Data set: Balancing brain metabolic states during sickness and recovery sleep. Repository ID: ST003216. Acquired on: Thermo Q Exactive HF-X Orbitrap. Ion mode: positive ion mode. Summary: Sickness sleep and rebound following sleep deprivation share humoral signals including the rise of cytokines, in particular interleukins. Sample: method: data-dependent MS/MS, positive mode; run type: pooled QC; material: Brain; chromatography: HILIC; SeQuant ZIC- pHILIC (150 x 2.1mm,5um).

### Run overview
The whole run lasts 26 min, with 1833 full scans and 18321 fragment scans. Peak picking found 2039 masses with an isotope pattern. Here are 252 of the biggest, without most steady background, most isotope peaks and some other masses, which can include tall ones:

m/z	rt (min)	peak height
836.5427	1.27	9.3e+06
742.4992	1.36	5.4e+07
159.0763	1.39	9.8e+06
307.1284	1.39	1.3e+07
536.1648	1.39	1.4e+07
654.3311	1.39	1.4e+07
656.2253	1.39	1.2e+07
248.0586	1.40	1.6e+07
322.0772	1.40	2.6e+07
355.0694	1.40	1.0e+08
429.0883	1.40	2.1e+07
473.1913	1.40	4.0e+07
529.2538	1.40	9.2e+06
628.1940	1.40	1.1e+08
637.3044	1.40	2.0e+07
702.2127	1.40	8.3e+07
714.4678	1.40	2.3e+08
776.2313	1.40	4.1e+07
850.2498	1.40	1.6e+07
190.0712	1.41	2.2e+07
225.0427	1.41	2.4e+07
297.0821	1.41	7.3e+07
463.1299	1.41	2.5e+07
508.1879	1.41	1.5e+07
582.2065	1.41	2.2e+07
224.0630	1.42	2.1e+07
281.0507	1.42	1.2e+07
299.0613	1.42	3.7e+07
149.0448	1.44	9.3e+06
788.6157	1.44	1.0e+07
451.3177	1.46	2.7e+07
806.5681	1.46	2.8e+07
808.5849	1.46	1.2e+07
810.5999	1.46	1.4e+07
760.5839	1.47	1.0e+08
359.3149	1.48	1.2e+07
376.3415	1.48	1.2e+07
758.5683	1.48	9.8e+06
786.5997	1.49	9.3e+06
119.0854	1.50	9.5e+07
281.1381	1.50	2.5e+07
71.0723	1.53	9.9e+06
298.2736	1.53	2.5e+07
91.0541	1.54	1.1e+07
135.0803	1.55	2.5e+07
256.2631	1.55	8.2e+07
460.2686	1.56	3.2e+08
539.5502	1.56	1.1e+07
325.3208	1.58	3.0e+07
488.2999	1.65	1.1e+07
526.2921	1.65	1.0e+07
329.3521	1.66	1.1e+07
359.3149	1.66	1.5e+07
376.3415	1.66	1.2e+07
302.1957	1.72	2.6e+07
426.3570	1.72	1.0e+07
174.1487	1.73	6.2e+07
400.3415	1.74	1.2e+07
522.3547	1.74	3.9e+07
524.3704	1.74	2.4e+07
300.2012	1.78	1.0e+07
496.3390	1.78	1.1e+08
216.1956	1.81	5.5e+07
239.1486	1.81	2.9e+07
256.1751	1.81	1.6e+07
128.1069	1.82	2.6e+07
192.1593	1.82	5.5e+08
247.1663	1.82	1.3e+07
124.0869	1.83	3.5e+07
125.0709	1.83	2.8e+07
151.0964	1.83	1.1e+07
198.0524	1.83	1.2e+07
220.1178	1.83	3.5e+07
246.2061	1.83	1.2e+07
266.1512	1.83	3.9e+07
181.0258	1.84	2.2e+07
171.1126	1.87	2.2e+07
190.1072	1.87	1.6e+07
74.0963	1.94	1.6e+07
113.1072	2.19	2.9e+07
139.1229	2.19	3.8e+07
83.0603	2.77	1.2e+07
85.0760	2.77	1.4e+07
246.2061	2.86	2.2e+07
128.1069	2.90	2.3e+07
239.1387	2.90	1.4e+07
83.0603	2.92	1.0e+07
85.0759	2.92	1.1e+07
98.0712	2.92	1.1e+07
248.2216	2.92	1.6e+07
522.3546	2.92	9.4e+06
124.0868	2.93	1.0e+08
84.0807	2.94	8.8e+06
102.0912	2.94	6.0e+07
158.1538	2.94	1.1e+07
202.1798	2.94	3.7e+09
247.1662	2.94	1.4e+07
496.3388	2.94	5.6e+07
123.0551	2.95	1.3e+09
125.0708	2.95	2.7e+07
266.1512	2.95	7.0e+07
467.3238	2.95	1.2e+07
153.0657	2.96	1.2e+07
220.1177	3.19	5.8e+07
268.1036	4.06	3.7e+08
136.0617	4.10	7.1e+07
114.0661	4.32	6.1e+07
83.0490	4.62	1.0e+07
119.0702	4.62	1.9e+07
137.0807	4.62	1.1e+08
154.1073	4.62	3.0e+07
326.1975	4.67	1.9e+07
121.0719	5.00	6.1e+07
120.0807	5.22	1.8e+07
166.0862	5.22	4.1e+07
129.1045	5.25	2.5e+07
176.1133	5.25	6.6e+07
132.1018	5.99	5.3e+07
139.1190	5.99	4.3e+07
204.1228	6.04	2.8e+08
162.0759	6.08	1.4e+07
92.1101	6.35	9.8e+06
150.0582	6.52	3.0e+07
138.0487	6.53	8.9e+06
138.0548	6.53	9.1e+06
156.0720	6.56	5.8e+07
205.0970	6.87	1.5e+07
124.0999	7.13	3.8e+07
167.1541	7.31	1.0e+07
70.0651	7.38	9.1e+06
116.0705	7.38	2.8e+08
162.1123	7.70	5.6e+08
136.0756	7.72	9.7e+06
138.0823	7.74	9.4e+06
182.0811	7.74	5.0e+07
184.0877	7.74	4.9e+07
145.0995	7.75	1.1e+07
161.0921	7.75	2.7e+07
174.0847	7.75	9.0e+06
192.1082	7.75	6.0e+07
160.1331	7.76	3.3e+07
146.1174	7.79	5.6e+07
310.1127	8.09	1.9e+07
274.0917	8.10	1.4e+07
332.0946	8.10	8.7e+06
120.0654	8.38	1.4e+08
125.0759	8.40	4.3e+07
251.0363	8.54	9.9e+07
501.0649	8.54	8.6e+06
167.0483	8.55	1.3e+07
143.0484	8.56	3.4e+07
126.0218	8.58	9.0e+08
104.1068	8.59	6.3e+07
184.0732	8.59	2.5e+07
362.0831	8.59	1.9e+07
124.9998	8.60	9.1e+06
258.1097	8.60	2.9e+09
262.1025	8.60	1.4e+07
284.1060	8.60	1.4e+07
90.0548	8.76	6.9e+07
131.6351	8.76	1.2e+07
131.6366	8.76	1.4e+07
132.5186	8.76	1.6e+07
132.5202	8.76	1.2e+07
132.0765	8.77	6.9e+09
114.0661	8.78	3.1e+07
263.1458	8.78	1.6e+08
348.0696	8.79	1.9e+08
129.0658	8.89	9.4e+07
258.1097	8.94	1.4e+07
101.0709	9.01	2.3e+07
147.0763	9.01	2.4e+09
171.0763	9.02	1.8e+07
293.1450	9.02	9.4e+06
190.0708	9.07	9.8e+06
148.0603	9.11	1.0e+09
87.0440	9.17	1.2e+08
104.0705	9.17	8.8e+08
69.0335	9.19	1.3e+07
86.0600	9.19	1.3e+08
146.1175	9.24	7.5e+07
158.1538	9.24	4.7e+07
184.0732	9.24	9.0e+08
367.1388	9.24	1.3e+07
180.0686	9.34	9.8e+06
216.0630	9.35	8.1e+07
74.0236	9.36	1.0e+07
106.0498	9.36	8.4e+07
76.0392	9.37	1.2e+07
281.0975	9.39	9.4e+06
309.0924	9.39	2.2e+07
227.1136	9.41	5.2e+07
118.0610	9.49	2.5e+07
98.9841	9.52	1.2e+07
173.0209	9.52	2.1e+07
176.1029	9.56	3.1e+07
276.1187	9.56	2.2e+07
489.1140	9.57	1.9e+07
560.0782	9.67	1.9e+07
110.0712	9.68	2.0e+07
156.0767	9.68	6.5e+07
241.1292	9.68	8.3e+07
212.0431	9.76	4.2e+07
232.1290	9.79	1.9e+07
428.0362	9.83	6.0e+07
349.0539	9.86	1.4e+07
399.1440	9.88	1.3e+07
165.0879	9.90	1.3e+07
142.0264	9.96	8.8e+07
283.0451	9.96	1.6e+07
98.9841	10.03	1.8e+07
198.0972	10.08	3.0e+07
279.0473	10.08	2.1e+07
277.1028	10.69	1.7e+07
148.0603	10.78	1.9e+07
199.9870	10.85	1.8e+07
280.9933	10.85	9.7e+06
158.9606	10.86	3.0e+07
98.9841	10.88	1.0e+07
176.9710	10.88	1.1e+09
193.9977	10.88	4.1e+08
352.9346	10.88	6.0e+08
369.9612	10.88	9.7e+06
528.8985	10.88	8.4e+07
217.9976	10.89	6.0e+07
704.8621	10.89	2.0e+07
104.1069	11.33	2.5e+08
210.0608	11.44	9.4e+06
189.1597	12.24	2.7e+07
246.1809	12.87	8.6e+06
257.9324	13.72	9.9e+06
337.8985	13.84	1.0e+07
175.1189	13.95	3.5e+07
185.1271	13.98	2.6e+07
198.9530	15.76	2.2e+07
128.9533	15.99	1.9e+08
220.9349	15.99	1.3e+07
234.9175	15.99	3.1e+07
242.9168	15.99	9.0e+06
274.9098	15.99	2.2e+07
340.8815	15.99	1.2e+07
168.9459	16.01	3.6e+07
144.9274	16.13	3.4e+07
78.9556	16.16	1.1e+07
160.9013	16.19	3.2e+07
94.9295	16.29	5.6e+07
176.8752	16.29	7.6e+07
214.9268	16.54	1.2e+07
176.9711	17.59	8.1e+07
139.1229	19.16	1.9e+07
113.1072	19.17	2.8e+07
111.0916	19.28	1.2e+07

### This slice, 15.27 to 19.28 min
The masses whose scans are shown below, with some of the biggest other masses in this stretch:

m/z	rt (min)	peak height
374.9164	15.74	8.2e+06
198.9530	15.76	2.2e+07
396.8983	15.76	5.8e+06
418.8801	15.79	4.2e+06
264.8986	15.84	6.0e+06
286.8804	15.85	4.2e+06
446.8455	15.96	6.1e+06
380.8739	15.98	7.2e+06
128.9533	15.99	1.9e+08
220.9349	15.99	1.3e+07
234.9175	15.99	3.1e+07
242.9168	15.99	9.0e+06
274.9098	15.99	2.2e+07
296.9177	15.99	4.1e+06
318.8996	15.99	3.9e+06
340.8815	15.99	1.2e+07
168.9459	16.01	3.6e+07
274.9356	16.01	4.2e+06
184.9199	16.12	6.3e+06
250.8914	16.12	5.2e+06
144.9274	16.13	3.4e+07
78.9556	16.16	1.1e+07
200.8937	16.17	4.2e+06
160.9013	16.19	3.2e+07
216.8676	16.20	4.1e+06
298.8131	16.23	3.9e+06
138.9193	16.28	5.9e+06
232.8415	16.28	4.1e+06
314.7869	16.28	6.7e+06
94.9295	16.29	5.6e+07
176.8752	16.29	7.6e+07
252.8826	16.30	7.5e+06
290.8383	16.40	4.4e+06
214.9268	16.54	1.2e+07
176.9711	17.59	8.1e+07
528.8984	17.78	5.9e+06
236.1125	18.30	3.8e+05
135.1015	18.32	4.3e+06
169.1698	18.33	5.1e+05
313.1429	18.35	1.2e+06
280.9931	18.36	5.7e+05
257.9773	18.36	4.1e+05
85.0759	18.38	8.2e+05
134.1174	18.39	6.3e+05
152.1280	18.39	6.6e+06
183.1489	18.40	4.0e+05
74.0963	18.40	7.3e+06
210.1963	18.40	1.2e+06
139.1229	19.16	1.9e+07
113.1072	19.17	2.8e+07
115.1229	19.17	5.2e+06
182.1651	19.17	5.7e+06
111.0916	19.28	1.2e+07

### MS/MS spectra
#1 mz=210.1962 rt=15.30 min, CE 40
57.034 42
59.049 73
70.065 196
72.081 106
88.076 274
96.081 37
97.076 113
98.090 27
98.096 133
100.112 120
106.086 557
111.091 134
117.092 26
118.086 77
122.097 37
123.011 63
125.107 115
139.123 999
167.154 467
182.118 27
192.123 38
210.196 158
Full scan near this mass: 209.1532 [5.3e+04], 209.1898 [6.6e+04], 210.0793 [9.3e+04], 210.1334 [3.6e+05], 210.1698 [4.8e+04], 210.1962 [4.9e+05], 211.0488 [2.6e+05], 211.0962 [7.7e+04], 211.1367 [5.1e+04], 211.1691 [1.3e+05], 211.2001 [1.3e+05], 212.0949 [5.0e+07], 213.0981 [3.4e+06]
Composition C12H24N3+; not identified further. Estimated probability 0.98.

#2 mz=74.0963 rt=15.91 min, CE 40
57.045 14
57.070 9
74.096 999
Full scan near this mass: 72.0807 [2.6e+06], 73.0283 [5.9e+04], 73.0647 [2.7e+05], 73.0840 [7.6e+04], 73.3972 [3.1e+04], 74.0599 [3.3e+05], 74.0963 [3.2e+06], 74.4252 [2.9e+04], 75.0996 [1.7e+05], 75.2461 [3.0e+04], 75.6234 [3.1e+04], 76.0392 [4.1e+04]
Mass differences fit NH3 to 57.070. Composition C4H12N+; not identified further.

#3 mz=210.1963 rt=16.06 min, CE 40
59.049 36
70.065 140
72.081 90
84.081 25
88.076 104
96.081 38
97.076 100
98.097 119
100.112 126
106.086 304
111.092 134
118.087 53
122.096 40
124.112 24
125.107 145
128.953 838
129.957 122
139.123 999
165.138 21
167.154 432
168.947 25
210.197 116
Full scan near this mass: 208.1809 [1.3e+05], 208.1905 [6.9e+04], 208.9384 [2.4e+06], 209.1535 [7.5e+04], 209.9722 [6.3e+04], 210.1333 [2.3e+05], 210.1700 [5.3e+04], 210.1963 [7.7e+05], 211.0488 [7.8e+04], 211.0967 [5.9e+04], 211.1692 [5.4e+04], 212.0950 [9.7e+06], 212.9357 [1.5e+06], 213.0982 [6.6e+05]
Composition C12H24N3+; not identified further. Estimated probability 0.97.

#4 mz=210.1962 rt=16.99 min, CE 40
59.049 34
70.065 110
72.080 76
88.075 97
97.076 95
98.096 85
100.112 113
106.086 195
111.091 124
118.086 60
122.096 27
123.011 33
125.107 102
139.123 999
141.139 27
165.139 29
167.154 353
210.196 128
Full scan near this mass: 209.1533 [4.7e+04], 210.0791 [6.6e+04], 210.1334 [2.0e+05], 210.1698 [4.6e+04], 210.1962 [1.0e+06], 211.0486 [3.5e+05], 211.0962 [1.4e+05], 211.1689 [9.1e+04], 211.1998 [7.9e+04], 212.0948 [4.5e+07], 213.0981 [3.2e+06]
Composition C12H24N3+; not identified further. Estimated probability 0.97.

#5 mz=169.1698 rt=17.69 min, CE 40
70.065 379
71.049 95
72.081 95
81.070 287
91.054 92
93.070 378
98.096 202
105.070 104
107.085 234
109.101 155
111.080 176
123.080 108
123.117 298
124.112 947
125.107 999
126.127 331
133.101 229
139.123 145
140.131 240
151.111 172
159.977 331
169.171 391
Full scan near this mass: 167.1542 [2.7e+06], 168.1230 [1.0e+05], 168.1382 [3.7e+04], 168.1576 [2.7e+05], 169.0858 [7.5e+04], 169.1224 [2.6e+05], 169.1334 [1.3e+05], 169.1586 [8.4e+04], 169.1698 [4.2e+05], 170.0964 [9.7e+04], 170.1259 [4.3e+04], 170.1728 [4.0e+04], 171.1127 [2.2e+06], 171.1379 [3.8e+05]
Mass differences fit C2H7N to 124.112. C10H21N2+; most likely C10H20N2 as [M+H]+. No structure assigned. Estimated probability 0.81. The spectrum may be mixed.

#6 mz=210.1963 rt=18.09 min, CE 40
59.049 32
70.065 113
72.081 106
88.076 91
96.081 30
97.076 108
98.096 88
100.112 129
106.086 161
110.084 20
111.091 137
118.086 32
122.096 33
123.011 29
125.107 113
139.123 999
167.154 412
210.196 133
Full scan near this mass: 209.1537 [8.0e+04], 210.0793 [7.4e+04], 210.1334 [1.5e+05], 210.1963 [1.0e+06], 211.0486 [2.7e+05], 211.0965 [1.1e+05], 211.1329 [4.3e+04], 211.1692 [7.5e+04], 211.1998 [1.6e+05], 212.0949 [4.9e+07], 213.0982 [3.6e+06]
Composition C12H24N3+; not identified further. Estimated probability 0.97.

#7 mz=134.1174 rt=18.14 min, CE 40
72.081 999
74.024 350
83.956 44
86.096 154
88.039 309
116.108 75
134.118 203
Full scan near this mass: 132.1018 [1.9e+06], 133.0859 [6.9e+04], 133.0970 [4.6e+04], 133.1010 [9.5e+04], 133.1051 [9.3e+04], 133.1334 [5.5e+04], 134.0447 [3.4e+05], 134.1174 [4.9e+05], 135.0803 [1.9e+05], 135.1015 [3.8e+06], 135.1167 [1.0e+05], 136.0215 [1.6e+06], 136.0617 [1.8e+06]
C6H16NO2+; most likely C6H15NO2 as [M+H]+. No structure assigned. Estimated probability 0.98.
Ranked candidates for C6H15NO2 [M+H]+:
- 2-(propylamino)propane-1,1-diol, CCCNC(C)C(O)O 0.10
- not listed 0.90

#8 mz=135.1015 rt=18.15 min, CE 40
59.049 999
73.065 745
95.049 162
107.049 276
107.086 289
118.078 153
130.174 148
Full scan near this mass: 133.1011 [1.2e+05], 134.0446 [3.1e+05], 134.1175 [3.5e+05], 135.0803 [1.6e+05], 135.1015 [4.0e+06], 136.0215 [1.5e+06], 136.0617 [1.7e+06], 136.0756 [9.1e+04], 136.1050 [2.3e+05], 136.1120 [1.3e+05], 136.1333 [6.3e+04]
C6H15O3+; most likely C6H14O3 as [M+H]+. No structure assigned. Estimated probability 0.98. Likely class: Organooxygen compounds.

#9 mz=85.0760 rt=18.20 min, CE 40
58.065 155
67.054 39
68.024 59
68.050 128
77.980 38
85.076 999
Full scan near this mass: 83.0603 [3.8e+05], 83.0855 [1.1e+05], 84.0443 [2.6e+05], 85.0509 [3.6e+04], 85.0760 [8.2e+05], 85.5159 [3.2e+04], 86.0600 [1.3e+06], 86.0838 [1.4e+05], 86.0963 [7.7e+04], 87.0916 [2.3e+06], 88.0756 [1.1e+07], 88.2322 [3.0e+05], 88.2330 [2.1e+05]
C4H9N2+; most likely C4H8N2 as [M+H]+. No structure assigned. Estimated probability 0.97.

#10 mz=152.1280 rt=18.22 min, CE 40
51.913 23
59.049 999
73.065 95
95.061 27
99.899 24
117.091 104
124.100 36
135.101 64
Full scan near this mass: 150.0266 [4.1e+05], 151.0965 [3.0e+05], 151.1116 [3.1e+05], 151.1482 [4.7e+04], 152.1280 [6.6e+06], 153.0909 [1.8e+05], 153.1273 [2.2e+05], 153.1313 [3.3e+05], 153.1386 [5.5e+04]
C6H18NO3+; most likely C6H14O3 as [M+NH4]+. No structure assigned. Estimated probability 0.97. Likely class: Organooxygen compounds.

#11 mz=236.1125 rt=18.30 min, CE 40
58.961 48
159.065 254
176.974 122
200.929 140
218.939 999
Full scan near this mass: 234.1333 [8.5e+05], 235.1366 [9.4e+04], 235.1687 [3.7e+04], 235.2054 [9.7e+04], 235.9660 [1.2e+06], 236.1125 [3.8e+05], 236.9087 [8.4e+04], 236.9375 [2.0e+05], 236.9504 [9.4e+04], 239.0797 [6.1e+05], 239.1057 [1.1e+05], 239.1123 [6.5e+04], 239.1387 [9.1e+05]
Composition C9H18NO6+; not identified further. Some main peaks are unassigned, so the spectrum may be mixed. The spectrum may be mixed.

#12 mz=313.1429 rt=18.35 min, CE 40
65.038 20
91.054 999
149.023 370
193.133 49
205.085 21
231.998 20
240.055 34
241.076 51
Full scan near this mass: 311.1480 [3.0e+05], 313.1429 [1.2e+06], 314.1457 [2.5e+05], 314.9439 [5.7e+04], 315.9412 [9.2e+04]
[M+H]+ of C19H20O4; probably Benzyl butyl phthalate, CCCCOC(=O)c1ccccc1C(=O)OCc1ccccc1 or a near isomer. Estimated probability 0.85. Likely class: Benzene and substituted derivatives.

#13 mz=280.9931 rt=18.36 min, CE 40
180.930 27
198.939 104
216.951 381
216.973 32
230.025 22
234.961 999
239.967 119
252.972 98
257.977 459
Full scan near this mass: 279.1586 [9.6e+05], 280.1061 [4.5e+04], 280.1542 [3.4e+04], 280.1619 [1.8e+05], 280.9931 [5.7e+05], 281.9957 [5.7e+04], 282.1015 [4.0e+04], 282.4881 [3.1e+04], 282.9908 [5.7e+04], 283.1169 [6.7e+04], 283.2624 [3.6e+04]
Likely inorganic or metal-containing ion. Estimated probability 0.80.

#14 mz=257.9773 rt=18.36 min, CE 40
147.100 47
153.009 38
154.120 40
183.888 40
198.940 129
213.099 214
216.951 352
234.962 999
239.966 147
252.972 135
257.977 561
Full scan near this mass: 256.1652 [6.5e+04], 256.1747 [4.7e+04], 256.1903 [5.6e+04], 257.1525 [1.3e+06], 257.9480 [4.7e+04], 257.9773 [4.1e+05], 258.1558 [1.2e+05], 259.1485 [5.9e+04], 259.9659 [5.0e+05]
Likely inorganic or metal-containing ion. Estimated probability 0.80.

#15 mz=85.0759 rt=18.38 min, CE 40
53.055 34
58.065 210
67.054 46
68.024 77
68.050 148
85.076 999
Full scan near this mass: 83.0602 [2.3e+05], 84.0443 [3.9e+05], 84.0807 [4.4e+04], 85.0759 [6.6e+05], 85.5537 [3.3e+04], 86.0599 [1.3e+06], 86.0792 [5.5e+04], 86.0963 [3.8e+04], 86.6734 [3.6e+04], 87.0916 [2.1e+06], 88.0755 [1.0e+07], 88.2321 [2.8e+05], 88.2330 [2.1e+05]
C4H9N2+; most likely C4H8N2 as [M+H]+. No structure assigned. Estimated probability 0.97.

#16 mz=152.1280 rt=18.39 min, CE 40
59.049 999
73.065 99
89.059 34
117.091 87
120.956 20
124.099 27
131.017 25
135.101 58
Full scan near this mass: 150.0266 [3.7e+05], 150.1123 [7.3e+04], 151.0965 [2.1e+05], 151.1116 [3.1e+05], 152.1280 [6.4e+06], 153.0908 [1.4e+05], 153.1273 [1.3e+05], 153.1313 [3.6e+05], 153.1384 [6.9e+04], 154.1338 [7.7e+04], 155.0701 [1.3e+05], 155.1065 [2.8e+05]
C6H18NO3+; most likely C6H14O3 as [M+NH4]+. No structure assigned. Estimated probability 0.98. Likely class: Organooxygen compounds.

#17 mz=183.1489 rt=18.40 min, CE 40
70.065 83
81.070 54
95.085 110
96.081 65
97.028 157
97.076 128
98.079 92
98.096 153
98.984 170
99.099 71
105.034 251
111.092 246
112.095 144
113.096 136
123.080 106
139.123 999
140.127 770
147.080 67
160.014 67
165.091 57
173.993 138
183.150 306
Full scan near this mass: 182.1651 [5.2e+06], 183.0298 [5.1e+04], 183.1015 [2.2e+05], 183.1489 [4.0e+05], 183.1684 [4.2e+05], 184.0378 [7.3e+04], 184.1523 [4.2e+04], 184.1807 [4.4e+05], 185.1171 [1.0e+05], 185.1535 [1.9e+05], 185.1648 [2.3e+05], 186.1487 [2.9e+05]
Best ion formula, uncertain: C10H19N2O+. The call may need more than this one scan. Estimated probability 0.80. The spectrum may be mixed.

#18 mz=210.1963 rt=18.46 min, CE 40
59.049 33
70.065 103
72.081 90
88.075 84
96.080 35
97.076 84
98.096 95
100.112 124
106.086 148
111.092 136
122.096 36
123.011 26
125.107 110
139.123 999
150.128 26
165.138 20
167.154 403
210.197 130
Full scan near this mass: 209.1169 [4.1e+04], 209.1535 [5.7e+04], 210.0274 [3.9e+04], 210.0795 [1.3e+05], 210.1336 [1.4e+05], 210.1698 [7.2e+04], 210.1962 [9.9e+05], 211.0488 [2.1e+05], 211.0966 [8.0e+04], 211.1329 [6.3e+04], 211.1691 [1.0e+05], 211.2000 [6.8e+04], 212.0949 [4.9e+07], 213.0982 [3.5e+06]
Composition C12H24N3+; not identified further. Estimated probability 0.98.

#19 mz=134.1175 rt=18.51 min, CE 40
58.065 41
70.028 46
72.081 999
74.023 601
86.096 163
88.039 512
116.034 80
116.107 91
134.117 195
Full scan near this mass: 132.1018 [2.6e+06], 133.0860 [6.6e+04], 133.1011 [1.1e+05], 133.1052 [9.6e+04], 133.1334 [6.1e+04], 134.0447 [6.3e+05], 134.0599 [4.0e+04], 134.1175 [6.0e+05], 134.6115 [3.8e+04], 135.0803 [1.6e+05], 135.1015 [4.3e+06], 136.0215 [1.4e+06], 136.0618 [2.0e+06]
C6H16NO2+; most likely C6H15NO2 as [M+H]+. No structure assigned. Estimated probability 0.97.
Ranked candidates for C6H15NO2 [M+H]+:
- 2-(propylamino)propane-1,1-diol, CCCNC(C)C(O)O 0.10
- not listed 0.90

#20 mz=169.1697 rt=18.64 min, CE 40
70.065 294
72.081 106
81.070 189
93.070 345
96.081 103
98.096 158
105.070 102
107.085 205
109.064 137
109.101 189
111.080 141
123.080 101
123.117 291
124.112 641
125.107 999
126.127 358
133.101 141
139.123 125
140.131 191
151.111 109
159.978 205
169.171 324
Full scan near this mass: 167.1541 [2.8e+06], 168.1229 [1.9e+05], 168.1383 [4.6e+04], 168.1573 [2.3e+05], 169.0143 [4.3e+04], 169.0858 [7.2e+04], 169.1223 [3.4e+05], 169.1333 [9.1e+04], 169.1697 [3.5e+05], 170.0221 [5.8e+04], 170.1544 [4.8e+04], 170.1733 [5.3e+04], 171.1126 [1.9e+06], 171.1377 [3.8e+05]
Mass differences fit C2H7N to 124.112. C10H21N2+; most likely C10H20N2 as [M+H]+. No structure assigned. Estimated probability 0.81. The spectrum may be mixed.

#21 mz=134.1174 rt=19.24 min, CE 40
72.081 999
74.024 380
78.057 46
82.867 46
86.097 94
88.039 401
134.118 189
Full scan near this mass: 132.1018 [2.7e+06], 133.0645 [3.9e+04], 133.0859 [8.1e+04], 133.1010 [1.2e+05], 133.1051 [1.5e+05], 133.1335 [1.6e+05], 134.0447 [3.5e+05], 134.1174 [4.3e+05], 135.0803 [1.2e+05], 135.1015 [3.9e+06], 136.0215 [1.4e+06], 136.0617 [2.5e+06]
C6H16NO2+; most likely C6H15NO2 as [M+H]+. No structure assigned. Estimated probability 0.98.
Ranked candidates for C6H15NO2 [M+H]+:
- 2-(propylamino)propane-1,1-diol, CCCNC(C)C(O)O 0.10
- not listed 0.90

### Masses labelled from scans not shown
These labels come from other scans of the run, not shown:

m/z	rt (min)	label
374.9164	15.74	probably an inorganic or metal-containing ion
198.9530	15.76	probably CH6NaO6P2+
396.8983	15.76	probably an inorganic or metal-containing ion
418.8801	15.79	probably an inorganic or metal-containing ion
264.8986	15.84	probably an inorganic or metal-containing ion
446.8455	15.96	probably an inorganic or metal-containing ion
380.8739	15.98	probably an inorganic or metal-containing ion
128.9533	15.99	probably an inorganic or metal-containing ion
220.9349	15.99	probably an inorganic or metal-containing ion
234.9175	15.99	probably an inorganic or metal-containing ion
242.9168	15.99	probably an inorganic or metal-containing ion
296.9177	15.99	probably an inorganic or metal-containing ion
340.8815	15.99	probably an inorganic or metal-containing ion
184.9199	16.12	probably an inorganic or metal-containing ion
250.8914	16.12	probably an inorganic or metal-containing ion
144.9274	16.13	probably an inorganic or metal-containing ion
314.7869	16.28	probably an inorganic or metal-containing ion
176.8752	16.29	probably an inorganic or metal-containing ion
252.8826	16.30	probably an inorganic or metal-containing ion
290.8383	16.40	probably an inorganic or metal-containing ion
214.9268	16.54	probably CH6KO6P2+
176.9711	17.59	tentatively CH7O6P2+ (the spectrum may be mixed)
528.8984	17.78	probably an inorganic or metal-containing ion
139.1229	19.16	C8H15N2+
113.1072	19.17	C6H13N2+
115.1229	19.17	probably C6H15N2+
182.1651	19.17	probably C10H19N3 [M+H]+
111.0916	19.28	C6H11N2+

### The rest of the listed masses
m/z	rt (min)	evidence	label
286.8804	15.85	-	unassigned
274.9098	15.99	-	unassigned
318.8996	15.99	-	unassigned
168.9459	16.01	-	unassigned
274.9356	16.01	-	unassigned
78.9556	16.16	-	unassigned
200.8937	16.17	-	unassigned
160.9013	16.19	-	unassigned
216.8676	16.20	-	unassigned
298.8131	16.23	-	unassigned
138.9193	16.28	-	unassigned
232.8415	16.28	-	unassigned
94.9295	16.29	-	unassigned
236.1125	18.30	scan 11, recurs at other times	probably C9H18NO6+ (the spectrum may be mixed) (perhaps background, or a peak's tail)
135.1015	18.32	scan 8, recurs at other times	probably C6H14O3 [M+H]+ (perhaps background, or a peak's tail)
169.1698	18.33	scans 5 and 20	probably C10H20N2 [M+H]+ (the spectrum may be mixed)
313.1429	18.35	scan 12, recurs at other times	likely Benzyl butyl phthalate or an isomer, C19H20O4 [M+H]+, usually a lab contaminant (perhaps background, or a peak's tail)
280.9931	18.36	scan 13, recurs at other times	probably an inorganic or metal-containing ion (perhaps background, or a peak's tail)
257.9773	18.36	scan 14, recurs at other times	probably an inorganic or metal-containing ion (perhaps background, or a peak's tail)
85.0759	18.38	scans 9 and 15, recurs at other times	probably C4H8N2 [M+H]+ (perhaps background, or a peak's tail)
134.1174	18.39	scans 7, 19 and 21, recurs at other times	probably C6H15NO2 [M+H]+ (perhaps background, or a peak's tail)
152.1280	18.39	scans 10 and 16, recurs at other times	probably C6H14O3 [M+NH4]+ (perhaps background, or a peak's tail)
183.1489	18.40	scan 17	tentatively C10H19N2O+ (the spectrum may be mixed)
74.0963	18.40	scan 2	probably C4H12N+
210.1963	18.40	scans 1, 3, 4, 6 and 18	C12H24N3+